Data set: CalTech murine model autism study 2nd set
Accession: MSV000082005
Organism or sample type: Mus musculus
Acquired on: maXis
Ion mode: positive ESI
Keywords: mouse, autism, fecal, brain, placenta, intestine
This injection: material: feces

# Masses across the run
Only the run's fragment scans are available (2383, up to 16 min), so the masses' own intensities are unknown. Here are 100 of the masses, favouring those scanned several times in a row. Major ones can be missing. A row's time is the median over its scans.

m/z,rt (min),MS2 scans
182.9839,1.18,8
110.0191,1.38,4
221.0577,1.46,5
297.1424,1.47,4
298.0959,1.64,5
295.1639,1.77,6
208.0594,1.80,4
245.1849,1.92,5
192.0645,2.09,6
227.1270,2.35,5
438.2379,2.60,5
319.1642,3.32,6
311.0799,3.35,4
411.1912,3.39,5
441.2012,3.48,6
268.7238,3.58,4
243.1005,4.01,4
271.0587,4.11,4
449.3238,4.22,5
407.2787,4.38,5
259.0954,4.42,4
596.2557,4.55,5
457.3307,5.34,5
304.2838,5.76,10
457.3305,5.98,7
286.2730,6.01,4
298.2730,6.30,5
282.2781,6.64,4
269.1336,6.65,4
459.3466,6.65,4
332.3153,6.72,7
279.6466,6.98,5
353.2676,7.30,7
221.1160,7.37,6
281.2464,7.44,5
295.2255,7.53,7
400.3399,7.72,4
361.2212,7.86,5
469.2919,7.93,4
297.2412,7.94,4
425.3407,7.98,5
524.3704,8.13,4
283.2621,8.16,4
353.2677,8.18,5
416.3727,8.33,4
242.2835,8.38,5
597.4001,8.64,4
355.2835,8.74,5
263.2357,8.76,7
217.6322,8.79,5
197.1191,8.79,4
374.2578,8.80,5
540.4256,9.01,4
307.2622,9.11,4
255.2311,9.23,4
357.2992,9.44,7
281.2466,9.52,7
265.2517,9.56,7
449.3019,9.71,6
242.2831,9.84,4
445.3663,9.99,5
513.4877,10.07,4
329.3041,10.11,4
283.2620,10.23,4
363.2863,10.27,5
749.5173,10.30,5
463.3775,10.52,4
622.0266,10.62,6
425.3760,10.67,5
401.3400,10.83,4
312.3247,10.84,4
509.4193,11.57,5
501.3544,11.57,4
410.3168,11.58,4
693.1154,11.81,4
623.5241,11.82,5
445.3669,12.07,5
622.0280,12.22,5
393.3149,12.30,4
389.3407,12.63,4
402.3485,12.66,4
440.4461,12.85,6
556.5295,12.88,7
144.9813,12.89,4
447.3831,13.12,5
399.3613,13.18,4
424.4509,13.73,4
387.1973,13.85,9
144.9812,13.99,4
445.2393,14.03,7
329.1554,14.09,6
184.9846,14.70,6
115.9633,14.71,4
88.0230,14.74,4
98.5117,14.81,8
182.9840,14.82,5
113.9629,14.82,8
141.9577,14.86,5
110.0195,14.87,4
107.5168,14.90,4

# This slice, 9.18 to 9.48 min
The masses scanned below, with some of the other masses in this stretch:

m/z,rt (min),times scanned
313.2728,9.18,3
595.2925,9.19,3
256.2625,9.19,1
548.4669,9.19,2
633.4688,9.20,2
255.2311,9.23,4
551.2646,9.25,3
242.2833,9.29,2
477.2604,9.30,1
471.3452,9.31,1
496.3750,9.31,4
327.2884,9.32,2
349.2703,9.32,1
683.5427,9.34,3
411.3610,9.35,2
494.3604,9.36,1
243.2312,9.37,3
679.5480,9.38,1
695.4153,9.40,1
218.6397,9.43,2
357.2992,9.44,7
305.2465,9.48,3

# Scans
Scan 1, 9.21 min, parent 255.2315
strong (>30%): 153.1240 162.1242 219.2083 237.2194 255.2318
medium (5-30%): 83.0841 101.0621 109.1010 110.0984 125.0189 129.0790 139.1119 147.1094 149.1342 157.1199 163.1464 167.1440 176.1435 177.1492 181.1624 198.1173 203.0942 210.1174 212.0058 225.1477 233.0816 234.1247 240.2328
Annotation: The ion is C16H31O2+.

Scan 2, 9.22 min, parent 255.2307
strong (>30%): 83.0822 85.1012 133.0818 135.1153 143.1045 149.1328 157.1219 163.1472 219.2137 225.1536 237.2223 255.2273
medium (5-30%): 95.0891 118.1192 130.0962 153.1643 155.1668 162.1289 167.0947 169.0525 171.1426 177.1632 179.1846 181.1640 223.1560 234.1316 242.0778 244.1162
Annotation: The ion is C16H31O2+.

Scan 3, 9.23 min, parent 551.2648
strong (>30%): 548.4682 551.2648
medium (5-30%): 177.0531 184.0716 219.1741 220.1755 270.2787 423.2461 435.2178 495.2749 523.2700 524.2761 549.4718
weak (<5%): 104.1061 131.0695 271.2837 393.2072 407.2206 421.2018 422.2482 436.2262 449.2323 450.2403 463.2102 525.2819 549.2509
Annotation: Neutral losses: CO to 523.2700. Fragments with one fitting formula: 104.1061 C5H14NO+. Formula: undetermined. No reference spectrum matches.

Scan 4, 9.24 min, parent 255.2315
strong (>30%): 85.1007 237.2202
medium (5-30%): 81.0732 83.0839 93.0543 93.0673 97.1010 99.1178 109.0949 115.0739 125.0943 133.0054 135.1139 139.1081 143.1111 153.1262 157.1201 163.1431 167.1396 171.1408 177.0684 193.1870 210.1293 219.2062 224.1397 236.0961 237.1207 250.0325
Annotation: The ion is C16H31O2+.

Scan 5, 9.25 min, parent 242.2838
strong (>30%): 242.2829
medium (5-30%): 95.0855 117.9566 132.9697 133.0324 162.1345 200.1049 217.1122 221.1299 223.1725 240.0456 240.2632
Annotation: Best ion formula, uncertain: C16H36N+.

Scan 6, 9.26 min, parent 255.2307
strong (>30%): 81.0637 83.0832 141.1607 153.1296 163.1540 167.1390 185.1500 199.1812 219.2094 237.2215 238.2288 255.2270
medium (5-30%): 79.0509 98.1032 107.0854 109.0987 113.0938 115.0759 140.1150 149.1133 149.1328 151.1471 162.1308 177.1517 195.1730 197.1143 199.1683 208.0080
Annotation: Neutral losses: 2 H2O to 219.2094, C4H8 to 199.1683. Fragments with one fitting formula: 151.1471 C11H19+. Formula: undetermined. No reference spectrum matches.

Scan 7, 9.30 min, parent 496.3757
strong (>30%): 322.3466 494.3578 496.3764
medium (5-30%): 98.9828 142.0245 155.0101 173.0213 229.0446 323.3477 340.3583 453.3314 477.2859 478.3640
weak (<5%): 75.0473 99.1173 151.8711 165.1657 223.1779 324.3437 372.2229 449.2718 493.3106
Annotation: The ion is C25H55NO6P+.

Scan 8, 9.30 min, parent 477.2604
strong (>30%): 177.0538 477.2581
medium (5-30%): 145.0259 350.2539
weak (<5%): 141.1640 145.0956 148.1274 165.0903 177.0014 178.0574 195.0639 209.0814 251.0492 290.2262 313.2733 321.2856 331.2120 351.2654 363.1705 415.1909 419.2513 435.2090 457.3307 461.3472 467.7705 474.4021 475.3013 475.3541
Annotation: Fragments with one fitting formula: 145.0956 C6H13N2O2+, 141.1640 C10H21+. Formula: undetermined. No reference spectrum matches.

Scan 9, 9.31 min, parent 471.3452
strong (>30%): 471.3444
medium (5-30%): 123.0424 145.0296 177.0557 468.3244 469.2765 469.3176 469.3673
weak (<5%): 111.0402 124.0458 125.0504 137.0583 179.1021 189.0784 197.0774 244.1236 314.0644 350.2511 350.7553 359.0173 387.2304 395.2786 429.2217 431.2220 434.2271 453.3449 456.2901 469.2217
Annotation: Best ion formula, uncertain: C30H47O4+.

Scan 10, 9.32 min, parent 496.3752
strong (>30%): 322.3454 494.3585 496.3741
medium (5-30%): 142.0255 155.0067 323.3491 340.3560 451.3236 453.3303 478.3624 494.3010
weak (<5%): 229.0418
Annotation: The ion is C25H55NO6P+.

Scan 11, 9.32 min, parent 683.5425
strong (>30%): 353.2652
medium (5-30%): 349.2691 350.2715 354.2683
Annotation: Best ion formula, uncertain: C38H76NaO8+.
Annotated peaks:
349.2691 = C20H38NaO3+

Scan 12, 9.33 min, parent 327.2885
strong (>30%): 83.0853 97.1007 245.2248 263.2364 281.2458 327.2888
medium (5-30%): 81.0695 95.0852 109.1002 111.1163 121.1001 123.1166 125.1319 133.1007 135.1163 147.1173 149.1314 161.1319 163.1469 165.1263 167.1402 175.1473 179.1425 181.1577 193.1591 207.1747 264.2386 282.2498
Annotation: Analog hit: FA 18:2 ethyl ester | [M+H]+ | delta +18.0106 | +H2O. Ion formula C20H39O3+. Likely change: water added: a hydrated form, or a less dehydrated ion of the same compound. Treat the relationship as a lead only.
Annotated peaks:
327.2888 = precursor
281.2458 = C18H33O2+ (loss of C2H6O)
263.2364 = C18H31O+
245.2248 = C18H29+
181.1577 = C12H21O+
179.1425 = C12H19O+
175.1473 = C13H19+
165.1263 = C11H17O+
163.1469 = C12H19+
161.1319 = C12H17+
149.1314 = C11H17+
135.1163 = C10H15+
133.1007 = C10H13+
125.1319 = C9H17+
123.1166 = C9H15+
121.1001 = C9H13+
111.1163 = C8H15+
109.1002 = C8H13+
97.1007 = C7H13+
95.0852 = C7H11+
83.0853 = C6H11+
81.0695 = C6H9+

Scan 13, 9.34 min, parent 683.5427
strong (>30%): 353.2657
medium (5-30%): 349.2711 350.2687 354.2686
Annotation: Best ion formula, uncertain: C38H76NaO8+.

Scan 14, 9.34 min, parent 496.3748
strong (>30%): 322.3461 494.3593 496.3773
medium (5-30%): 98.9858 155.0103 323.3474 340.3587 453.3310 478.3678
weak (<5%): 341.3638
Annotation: The ion is C25H55NO6P+.

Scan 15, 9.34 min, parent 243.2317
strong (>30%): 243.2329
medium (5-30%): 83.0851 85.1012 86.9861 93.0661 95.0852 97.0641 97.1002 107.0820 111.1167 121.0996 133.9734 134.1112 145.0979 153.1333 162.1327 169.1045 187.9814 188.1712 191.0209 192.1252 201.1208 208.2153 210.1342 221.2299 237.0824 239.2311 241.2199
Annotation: Best ion formula, uncertain: C15H31O2+. May be an in-source fragment.

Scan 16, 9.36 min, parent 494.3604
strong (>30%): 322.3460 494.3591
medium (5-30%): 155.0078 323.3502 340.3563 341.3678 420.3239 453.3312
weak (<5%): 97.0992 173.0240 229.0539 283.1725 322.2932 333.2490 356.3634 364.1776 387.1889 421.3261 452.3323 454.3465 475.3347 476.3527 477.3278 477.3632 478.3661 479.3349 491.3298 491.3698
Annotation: A weak lead: LPE O-20:1, C25H52NO6P, [M+H]+. A better scan would help confirm this.
Annotated peaks:
494.3591 = precursor
453.3312 = C23H50O6P+ (loss of C2H3N)
420.3239 = C22H47NO4P+ (loss of C3H6O2)
340.3563 = C22H46NO+
322.3460 = C22H44N+

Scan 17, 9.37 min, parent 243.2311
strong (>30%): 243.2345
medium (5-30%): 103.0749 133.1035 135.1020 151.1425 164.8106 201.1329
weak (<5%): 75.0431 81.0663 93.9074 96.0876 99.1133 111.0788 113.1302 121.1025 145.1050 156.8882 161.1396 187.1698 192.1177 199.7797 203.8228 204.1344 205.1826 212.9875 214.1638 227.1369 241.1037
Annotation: Fragments with one fitting formula: 75.0431 C3H7O2+. Formula: undetermined. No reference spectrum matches.

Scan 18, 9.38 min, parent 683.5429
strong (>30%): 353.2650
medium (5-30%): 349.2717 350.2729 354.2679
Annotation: Best ion formula, uncertain: C38H76NaO8+.

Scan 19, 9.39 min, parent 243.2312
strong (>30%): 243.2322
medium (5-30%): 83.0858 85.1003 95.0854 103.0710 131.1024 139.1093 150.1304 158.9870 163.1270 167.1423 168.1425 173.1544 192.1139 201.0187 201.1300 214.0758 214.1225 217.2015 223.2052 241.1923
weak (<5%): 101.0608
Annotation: Likely formula C15H30O2 ([M+H]+, ion C15H31O2+).

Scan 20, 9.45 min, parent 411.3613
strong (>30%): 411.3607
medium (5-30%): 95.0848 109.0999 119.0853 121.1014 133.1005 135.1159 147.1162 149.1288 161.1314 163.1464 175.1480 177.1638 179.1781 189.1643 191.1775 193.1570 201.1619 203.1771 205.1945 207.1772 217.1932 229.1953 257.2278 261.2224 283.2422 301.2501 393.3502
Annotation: The ion is C29H47O+. Class: Prenol lipids.
Annotated peaks:
411.3607 = precursor
393.3502 = C29H45+ (loss of H2O)
301.2501 = C21H33O+
283.2422 = C21H31+
229.1953 = C17H25+
217.1932 = C16H25+
205.1945 = C15H25+
203.1771 = C15H23+
201.1619 = C15H21+
193.1570 = C13H21O+
191.1775 = C14H23+
179.1781 = C13H23+
177.1638 = C13H21+
175.1480 = C13H19+
163.1464 = C12H19+
161.1314 = C12H17+
147.1162 = C11H15+
135.1159 = C10H15+
133.1005 = C10H13+
121.1014 = C9H13+
119.0853 = C9H11+
109.0999 = C8H13+
95.0848 = C7H11+

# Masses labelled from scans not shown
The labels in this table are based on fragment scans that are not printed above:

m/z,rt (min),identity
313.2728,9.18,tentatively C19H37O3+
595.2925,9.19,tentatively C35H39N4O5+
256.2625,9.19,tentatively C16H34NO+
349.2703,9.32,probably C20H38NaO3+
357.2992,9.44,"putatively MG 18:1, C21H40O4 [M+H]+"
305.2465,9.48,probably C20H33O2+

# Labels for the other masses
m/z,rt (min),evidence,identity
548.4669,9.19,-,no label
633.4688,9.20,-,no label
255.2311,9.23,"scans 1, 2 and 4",probably C16H31O2+
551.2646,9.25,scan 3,no label
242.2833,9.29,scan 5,tentatively C16H36N+
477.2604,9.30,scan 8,no label
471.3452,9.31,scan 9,tentatively C30H47O4+
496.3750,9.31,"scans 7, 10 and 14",probably C25H55NO6P+
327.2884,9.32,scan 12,C20H39O3+
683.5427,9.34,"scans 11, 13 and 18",tentatively C38H76NaO8+
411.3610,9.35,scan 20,C29H47O+
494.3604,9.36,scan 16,"tentatively LPE O-20:1, C25H52NO6P [M+H]+"
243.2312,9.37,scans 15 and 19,probably C15H30O2 [M+H]+
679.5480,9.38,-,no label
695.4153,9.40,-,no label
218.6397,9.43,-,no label